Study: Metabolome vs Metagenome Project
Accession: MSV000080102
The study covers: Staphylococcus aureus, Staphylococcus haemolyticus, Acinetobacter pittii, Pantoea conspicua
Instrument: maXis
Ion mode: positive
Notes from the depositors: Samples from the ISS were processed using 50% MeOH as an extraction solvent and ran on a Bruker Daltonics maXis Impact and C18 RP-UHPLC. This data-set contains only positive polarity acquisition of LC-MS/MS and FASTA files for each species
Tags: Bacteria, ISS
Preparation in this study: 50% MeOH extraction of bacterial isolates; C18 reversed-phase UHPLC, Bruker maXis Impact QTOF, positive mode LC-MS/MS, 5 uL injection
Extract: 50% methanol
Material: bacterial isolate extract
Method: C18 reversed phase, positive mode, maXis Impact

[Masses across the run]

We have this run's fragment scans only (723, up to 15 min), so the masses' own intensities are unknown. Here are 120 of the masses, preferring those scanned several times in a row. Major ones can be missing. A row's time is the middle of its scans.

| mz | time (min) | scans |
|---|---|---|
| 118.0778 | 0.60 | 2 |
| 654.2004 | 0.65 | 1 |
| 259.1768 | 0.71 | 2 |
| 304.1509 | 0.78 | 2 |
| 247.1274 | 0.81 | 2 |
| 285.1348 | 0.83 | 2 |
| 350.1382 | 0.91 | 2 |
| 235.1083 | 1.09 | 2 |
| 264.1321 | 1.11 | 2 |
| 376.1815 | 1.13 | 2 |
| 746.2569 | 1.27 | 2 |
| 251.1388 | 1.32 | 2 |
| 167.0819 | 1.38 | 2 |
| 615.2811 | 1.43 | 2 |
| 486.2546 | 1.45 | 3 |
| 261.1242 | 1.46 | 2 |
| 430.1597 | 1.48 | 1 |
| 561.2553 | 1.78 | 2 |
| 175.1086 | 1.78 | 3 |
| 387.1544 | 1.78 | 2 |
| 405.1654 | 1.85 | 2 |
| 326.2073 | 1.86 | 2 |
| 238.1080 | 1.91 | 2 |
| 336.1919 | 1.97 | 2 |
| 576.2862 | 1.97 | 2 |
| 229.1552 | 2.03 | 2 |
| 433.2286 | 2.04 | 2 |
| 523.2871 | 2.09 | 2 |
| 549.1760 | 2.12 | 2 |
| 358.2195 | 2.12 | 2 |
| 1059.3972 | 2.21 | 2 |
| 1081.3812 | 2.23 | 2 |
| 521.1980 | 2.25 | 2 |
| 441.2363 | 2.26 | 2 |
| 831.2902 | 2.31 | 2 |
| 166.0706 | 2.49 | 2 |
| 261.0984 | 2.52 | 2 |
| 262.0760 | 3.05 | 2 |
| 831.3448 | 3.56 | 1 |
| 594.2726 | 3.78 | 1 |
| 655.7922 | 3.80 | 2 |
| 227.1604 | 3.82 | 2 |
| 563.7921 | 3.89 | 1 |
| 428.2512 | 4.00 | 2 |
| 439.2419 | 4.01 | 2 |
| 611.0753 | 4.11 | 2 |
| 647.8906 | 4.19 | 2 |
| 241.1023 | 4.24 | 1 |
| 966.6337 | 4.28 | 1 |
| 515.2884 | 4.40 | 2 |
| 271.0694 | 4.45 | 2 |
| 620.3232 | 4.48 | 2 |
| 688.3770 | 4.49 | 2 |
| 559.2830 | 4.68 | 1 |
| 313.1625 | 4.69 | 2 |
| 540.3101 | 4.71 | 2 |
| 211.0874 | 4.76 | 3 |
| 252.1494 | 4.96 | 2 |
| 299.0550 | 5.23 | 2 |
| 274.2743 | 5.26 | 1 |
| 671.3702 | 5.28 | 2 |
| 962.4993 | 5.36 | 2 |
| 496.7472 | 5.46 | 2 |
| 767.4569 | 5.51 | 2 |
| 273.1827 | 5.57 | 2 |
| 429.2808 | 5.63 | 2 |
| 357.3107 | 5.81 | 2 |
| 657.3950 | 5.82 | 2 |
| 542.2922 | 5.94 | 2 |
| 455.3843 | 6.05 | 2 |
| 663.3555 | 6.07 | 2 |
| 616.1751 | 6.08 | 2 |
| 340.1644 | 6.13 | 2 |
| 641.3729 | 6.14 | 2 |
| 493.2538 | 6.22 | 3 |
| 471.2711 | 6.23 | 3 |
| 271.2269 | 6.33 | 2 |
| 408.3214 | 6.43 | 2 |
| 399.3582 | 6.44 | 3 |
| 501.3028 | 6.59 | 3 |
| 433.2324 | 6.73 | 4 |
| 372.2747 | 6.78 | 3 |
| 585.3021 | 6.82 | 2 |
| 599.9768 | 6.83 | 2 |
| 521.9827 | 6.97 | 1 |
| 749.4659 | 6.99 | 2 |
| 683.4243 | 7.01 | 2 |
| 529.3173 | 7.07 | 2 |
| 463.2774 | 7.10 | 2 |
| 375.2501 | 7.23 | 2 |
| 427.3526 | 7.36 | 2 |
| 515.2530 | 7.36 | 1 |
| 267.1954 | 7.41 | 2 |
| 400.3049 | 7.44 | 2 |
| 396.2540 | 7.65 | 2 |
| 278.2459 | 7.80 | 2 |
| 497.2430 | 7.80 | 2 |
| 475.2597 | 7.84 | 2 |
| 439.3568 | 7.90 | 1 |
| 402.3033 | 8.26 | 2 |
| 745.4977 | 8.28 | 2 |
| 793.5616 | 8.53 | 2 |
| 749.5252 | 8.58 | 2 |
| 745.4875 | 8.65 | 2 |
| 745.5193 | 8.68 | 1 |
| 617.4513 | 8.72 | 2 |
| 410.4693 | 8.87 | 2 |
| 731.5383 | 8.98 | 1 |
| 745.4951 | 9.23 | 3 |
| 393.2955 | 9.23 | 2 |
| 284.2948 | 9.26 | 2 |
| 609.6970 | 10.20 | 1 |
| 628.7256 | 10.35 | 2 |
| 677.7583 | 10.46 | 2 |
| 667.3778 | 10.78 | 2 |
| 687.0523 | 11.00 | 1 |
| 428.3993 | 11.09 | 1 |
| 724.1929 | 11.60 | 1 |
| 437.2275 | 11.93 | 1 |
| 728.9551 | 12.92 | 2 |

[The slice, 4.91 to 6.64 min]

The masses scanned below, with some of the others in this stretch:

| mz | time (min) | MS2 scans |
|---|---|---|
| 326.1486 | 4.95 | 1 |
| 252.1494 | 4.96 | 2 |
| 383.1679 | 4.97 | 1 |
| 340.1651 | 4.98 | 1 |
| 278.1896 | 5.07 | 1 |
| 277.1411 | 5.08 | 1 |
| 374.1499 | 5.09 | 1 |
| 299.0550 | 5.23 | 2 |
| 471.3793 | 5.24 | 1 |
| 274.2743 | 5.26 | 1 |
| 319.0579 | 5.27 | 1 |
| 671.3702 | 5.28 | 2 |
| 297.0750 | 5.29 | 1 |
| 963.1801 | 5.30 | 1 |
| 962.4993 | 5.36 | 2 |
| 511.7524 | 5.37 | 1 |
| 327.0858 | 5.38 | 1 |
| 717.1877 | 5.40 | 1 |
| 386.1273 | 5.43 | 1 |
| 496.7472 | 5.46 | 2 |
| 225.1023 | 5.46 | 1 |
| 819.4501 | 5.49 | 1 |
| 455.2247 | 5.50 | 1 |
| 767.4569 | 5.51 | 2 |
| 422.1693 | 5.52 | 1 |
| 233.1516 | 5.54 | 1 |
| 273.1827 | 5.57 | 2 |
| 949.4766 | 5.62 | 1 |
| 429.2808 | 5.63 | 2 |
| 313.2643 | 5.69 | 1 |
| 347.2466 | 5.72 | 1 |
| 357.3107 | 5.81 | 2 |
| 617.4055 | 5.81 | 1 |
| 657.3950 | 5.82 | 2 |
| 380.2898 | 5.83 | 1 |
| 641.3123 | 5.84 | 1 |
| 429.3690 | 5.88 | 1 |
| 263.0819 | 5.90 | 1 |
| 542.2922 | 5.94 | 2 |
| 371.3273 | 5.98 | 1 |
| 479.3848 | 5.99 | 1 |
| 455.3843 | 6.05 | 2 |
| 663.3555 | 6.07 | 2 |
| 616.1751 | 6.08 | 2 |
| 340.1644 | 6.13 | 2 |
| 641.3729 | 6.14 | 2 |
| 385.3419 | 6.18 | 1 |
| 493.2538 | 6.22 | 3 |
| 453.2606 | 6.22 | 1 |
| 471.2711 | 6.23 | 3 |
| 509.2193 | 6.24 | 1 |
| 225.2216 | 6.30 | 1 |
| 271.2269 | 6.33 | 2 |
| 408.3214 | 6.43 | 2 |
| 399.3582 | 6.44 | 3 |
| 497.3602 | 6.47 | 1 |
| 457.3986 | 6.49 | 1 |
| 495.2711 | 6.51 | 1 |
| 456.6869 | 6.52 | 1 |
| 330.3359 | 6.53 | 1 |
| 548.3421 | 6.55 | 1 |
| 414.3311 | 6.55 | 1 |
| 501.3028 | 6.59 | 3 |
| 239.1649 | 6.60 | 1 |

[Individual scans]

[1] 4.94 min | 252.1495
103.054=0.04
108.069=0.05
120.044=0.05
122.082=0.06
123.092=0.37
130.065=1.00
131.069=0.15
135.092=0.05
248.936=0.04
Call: Likely formula C16H17N3 ([M+H]+, ion C16H18N3+). A better scan would help confirm this. Confidence 0.78.
Peak assignments:
103.054 = C8H7+
123.092 = C7H11N2+
130.065 = C9H8N+
135.092 = C8H11N2+

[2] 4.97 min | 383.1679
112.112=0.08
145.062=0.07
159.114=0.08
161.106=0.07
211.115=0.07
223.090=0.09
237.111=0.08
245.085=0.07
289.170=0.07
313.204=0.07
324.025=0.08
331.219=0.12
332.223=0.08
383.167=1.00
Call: Best ion formula, uncertain: C17H28NaO8+.

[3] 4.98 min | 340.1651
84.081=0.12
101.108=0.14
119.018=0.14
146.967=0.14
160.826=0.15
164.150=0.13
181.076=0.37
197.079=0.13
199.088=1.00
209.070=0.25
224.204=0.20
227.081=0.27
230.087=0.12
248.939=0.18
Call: Likely formula C19H21N3O3 ([M+H]+, ion C19H22N3O3+).

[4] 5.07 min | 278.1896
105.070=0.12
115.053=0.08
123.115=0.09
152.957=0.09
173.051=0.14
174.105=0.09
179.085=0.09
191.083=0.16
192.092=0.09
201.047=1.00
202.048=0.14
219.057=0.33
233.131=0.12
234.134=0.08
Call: Best ion formula, uncertain: C20H24N+. A better scan would help confirm this. Some main peaks are unassigned, so the spectrum may be mixed.

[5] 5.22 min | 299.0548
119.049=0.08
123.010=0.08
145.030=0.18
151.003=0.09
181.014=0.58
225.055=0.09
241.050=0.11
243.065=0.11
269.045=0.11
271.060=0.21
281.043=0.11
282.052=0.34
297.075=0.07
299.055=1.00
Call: Likely formula C16H10O6 ([M+H]+, ion C16H11O6+). Confidence 0.97.
Chance of each structure for C16H10O6 [M+H]+:
Irisone B, O=c1c(-c2ccccc2O)coc2cc3c(c(O)c12)OCO3 0.36
none of these 0.64
Peak assignments:
119.049 = C8H7O+
181.014 = C8H5O5+
225.055 = C14H9O3+
241.050 = C14H9O4+
243.065 = C14H11O4+
269.045 = C15H9O5+
271.060 = C15H11O5+
281.043 = C16H9O5+
282.052 = C16H10O5+•
299.055 = C16H11O6+ (precursor)

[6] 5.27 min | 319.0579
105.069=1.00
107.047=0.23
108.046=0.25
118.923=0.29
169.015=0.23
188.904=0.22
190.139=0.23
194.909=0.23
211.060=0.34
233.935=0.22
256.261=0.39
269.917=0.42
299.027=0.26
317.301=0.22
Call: Composition C17H12NaO5+; not identified further. Another ion of the same compound would help confirm this. Some main peaks are unassigned, so the spectrum may be mixed.

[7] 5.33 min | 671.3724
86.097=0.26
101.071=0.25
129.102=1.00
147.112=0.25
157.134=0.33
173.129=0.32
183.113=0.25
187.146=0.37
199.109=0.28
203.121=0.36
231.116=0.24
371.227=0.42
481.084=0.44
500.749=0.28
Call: Small ions: 157.134 C8H17N2O+, 147.112 C6H15N2O2+, 101.071 C4H9N2O+, 86.097 C5H12N+. Often a marker: 86.097 (leucine or isoleucine immonium); isomers are possible. No formula scored well. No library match.

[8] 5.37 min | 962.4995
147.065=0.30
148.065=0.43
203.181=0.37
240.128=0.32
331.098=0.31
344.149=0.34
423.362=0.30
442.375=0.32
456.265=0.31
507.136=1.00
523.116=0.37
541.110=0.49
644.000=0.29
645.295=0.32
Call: Best ion formula, uncertain: C46H76NO20+. A better scan would help confirm this. Confidence 0.85.
Peak assignments:
147.065 = C6H11O4+
331.098 = C21H15O4+
344.149 = C19H22NO5+
423.362 = C30H47O+
645.295 = C27H49O17+

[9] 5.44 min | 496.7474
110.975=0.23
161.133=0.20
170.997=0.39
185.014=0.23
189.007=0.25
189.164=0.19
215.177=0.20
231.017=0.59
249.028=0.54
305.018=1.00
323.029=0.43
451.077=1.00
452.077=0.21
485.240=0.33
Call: Small ions: 161.133 C12H17+. No formula scored well. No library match.

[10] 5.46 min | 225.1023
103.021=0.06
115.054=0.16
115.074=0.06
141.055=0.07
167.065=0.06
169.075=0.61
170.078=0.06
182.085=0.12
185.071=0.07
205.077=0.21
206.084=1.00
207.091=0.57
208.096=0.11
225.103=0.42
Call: Composition C14H13N2O+; not identified further. Confidence 1.00.
Peak assignments:
115.054 = C9H7+
169.075 = C11H9N2+
185.071 = C11H9N2O+
206.084 = C14H10N2+•
207.091 = C14H11N2+
225.103 = C14H13N2O+ (precursor)

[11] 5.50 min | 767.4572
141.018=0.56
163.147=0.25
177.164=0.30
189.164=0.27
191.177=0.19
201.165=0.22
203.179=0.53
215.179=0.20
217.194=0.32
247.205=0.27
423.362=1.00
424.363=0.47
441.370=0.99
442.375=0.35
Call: Small ions: 163.147 C12H19+. No formula scored well. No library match.

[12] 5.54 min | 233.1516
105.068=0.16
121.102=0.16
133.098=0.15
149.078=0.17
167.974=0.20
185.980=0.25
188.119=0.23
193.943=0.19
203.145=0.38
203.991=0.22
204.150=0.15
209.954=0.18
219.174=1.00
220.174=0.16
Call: Small ions: 121.102 C9H13+. No formula scored well. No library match.

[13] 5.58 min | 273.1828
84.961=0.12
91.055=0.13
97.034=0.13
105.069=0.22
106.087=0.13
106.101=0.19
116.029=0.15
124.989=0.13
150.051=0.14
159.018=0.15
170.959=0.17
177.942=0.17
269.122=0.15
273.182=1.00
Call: Composition C16H26NaO2+; not identified further. Another ion of the same compound would help confirm this. Some main peaks are unassigned, so the spectrum may be mixed.

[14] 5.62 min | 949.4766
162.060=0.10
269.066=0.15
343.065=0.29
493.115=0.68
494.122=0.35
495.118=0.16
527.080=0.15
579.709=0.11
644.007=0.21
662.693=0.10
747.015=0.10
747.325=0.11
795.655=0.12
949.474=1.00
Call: Composition C47H74NaO18+; not identified further.

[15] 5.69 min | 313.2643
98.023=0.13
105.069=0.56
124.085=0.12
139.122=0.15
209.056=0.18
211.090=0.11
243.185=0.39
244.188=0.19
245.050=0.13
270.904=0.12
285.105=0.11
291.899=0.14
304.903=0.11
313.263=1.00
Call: Small ions: 139.122 C8H15N2+, 105.069 C8H9+, 98.023 C4H4NO2+. No formula scored well. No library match.

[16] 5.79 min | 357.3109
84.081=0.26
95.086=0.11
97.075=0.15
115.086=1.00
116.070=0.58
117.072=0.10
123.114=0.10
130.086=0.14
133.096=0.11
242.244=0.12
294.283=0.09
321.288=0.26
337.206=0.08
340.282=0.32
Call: [M+H]+ of C20H40N2O3; a weak lead is 2,5-diaminopentanoic acid pentadecanoic acid, CCCCCCCCCCCCCCC(=O)NC(CCCN)C(=O)O or something close to it. Confidence 0.58.
Peak assignments:
84.081 = C5H10N+
95.086 = C7H11+
97.075 = C5H9N2+
115.086 = C5H11N2O+
116.070 = C5H10NO2+
130.086 = C6H12NO2+
133.096 = C5H13N2O2+
321.288 = C20H37N2O+

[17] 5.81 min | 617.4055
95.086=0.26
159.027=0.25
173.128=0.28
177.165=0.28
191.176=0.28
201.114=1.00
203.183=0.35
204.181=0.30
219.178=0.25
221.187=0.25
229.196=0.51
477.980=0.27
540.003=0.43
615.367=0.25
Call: Best ion formula, uncertain: C36H57O8+. A better scan would help confirm this. Some main peaks are unassigned, so the spectrum may be mixed.

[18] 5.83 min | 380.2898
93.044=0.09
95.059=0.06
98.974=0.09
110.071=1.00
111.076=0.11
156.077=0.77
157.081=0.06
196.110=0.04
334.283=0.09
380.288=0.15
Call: Likely formula C21H37N3O3 ([M+H]+, ion C21H38N3O3+). Confidence 0.95. Likely class: Carboxylic acids and derivatives.
Chance of each structure for C21H37N3O3 [M+H]+:
3-(1H-imidazol-5-yl)-2-(pentadecanoylamino)propanoic acid, CCCCCCCCCCCCCCC(=O)NC(Cc1cnc[nH]1)C(=O)O (in silico) 0.09
His-C15:0, CCCCCCCCCCCCCCC(=O)NC(Cc1ncc[nH]1)C(=O)O 0.05
none of these 0.86
Peak assignments:
93.044 = C5H5N2+
110.071 = C5H8N3+
156.077 = C6H10N3O2+
334.283 = C20H36N3O+
380.288 = C21H38N3O3+ (precursor)

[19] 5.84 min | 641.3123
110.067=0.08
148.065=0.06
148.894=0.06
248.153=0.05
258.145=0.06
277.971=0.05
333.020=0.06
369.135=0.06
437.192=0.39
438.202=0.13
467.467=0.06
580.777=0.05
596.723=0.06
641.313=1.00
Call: No formula scored well. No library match.

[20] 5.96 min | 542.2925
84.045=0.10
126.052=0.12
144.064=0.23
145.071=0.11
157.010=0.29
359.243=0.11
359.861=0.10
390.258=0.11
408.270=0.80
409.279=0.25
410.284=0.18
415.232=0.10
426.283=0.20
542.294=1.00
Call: Likely formula C25H45NO10 ([M+Na]+, ion C25H45NNaO10+). Another ion of the same compound would help confirm this. Confidence 0.84.
Peak assignments:
84.045 = C4H6NO+
126.052 = C4H9NNaO2+
157.010 = C4H6NaO5+
359.243 = C19H35O6+
408.270 = C21H39NNaO5+
409.279 = C20H41O8+
415.232 = C21H35O8+
542.294 = C25H45NNaO10+ (precursor)

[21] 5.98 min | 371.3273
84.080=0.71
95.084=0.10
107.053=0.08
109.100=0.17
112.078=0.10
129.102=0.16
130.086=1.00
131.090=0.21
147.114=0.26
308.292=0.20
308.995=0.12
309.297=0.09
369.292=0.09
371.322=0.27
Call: Composition C21H43N2O3+; not identified further. Confidence 1.00.
Peak assignments:
84.080 = C5H10N+
109.100 = C8H13+
129.102 = C6H13N2O+
130.086 = C6H12NO2+

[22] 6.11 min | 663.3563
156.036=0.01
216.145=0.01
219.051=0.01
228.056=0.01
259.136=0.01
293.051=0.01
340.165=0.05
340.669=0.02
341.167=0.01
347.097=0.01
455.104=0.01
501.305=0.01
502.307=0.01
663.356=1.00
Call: Best ion formula, uncertain: C30H56NaO14+.
Peak assignments:
293.051 = C10H13O10+
347.097 = C14H19O10+
663.356 = C30H56NaO14+ (precursor)

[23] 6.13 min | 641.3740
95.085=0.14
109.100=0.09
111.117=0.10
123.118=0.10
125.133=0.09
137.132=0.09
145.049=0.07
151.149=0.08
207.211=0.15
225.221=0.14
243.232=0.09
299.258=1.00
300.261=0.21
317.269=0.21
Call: Best ion formula, uncertain: C30H57O14+.
Peak assignments:
95.085 = C7H11+
109.100 = C8H13+
111.117 = C8H15+
125.133 = C9H17+
137.132 = C10H17+
145.049 = C6H9O4+
151.149 = C11H19+
207.211 = C15H27+
225.221 = C15H29O+
243.232 = C15H31O2+
299.258 = C18H35O3+
317.269 = C18H37O4+

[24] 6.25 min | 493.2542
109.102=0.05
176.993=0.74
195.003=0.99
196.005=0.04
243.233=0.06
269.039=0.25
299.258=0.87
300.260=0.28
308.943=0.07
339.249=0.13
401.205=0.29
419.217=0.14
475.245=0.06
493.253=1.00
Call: [M+Na]+ of LPG 15:0, C21H43O9P. Confidence 0.90.
Peak assignments:
109.102 = C8H13+
176.993 = C3H7NaO5P+
195.003 = C3H9NaO6P+
243.233 = C15H31O2+
269.039 = C6H15NaO8P+
299.258 = C18H35O3+
339.249 = C18H36NaO4+
401.205 = C18H35NaO6P+
475.245 = C21H41NaO8P+
493.253 = C21H43NaO9P+ (precursor)

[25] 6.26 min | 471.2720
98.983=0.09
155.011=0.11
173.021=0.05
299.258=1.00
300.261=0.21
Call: Appears at about the same time as scan 24, and together they fit one molecule, C21H43O9P, as [M+Na]+ there and [M+H]+ here. [M+H]+ of LPG 15:0, C21H43O9P. Confidence 0.96.
Peak assignments:
98.983 = H4O4P+
155.011 = C3H8O5P+
173.021 = C3H10O6P+
299.258 = C18H35O3+

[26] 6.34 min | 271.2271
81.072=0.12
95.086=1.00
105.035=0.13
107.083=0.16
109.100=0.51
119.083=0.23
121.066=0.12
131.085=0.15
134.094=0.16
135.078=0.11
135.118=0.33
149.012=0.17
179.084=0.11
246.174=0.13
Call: Best ion formula, uncertain: C16H31O3+. Some main peaks are unassigned, so the spectrum may be mixed.

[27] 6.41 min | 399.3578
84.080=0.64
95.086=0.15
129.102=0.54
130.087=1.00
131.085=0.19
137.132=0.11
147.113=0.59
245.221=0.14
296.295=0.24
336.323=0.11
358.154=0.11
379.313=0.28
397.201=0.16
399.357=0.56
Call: Composition C23H47N2O3+; not identified further. Confidence 0.99.
Peak assignments:
84.080 = C5H10N+
95.086 = C7H11+
129.102 = C6H13N2O+
130.087 = C6H12NO2+
131.085 = C10H11+
137.132 = C10H17+
147.113 = C6H15N2O2+
245.221 = C13H29N2O2+
296.295 = C19H38NO+
399.357 = C23H47N2O3+ (precursor)

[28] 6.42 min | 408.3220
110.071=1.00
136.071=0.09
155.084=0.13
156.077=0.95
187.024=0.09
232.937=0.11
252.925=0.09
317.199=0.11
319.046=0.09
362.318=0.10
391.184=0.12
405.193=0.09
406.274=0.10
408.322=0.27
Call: Likely formula C23H41N3O3 ([M+H]+, ion C23H42N3O3+). Confidence 0.85.
Chance of each structure for C23H41N3O3 [M+H]+:
2-(heptadecanoylamino)-3-(1H-imidazol-5-yl)propanoic acid, CCCCCCCCCCCCCCCCC(=O)NC(Cc1cnc[nH]1)C(=O)O (in silico) 0.08
CCCCCCCCCCCCCCCCC(=O)NC(Cc1ncc[nH]1)C(=O)O 0.05
none of these 0.87
Peak assignments:
110.071 = C5H8N3+
136.071 = C3H10N3O3+
156.077 = C6H10N3O2+
362.318 = C22H40N3O+
408.322 = C23H42N3O3+ (precursor)

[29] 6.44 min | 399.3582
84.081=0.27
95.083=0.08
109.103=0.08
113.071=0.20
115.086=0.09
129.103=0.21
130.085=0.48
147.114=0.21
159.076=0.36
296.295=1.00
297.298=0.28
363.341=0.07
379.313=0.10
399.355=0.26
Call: Likely formula C23H46N2O3 ([M+H]+, ion C23H47N2O3+). Confidence 0.90.
Chance of each structure for C23H46N2O3 [M+H]+:
pendecamaine, CCCCCCCCCCCCCCCC(=O)NCCC[N+](C)(C)CC(=O)[O-] 0.08
Lys-C17:0, CCCCCCCCCCCCCCCCC(=O)NC(CCCCN)C(=O)O (in silico) 0.04
none of these 0.88
Peak assignments:
84.081 = C5H10N+
113.071 = C5H9N2O+
115.086 = C5H11N2O+
130.085 = C6H12NO2+
159.076 = C6H11N2O3+
296.295 = C19H38NO+
399.355 = C23H47N2O3+ (precursor)

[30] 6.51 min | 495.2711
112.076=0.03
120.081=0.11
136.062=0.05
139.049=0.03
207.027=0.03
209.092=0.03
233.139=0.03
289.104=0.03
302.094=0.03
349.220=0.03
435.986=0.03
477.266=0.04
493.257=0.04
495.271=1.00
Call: Small ions: 120.081 C8H10N+, 112.076 C6H10NO+. Often a marker: 120.081 (phenylalanine immonium); isomers are possible. No formula scored well. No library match.

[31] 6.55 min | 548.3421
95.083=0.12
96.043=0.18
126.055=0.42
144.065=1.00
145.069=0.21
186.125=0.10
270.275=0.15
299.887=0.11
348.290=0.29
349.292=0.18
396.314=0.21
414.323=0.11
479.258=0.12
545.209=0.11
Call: Best ion formula, uncertain: C27H50NO10+. Confidence 0.62.
Peak assignments:
126.055 = C6H8NO2+
144.065 = C6H10NO3+
348.290 = C22H38NO2+
414.323 = C23H44NO5+

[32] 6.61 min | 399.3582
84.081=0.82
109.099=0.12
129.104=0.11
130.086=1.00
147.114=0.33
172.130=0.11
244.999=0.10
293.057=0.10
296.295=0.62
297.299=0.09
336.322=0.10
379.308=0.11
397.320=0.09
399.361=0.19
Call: Likely formula C23H46N2O3 ([M+H]+, ion C23H47N2O3+). Confidence 0.83.
Peak assignments:
84.081 = C5H10N+
130.086 = C6H12NO2+
296.295 = C19H38NO+
399.361 = C23H47N2O3+ (precursor)

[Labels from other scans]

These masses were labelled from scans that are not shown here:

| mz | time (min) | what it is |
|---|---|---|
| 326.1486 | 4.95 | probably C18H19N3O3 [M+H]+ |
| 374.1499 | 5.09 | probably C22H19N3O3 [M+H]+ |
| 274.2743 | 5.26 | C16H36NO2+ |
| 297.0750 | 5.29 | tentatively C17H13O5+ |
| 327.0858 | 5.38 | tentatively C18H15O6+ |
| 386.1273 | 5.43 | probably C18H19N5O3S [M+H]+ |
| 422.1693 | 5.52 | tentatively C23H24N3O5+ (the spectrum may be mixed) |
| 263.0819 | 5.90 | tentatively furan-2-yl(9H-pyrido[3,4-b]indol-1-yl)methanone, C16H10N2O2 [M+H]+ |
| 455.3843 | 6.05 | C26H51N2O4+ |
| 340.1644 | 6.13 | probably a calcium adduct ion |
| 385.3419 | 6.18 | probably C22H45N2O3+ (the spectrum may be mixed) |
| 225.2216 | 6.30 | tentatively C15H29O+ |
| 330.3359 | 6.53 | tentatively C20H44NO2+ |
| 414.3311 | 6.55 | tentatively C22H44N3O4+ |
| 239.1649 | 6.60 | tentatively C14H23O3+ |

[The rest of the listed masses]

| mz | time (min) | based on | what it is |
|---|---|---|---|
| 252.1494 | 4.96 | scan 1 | probably C16H17N3 [M+H]+ |
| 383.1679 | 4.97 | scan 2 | tentatively C17H28NaO8+ |
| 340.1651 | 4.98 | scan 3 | probably C19H21N3O3 [M+H]+ |
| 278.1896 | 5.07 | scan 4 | tentatively C20H24N+ (the spectrum may be mixed) |
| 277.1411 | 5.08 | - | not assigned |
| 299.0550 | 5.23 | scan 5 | probably C16H10O6 [M+H]+ |
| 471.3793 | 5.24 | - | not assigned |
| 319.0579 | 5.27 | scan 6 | probably C17H12NaO5+ (the spectrum may be mixed) |
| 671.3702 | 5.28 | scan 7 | not assigned |
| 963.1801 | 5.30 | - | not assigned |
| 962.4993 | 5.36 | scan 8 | tentatively C46H76NO20+ |
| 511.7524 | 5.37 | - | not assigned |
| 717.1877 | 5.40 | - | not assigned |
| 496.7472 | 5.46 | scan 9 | not assigned |
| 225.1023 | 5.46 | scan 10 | C14H13N2O+ |
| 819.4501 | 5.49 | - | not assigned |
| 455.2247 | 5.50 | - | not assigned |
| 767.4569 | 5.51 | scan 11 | not assigned |
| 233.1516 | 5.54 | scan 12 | not assigned |
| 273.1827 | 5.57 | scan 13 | probably C16H26NaO2+ (the spectrum may be mixed) |
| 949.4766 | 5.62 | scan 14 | probably C47H74NaO18+ |
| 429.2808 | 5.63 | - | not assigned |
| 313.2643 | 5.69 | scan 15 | not assigned |
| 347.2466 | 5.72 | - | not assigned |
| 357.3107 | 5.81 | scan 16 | tentatively 2,5-diaminopentanoic acid pentadecanoic acid or an isomer, C20H40N2O3 [M+H]+ |
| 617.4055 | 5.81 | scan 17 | tentatively C36H57O8+ (the spectrum may be mixed) |
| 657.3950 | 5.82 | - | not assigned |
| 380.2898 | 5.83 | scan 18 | probably C21H37N3O3 [M+H]+ |
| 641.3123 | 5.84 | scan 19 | not assigned |
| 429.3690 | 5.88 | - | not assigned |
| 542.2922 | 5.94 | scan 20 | probably C25H45NO10 [M+Na]+ |
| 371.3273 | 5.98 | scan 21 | C21H43N2O3+ |
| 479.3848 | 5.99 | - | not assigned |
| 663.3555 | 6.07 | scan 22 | tentatively C30H56NaO14+ |
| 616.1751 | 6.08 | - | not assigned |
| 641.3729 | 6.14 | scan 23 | tentatively C30H57O14+ |
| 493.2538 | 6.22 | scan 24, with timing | probably [M+Na]+ of the molecule that gives 471.2711 (LPG 15:0) |
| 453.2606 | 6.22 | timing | probably [M+H-H2O]+ of the molecule that gives 471.2711 (LPG 15:0) |
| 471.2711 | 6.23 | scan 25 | LPG 15:0, C21H43O9P [M+H]+ |
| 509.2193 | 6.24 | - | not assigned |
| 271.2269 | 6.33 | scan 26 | tentatively C16H31O3+ (the spectrum may be mixed) |
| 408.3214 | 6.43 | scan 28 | probably C23H41N3O3 [M+H]+ |
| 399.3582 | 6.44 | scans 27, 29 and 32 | probably C23H46N2O3 [M+H]+ |
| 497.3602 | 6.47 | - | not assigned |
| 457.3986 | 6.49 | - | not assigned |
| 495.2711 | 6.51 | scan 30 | not assigned |
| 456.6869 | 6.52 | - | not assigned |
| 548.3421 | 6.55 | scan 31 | tentatively C27H50NO10+ |
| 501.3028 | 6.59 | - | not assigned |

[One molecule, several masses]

- At 6.23 min, 3 masses probably come from one molecule, LPG 15:0 (C21H43O9P): 471.2711 [M+H]+, 493.2538 [M+Na]+ and 453.2606 [M+H-H2O]+.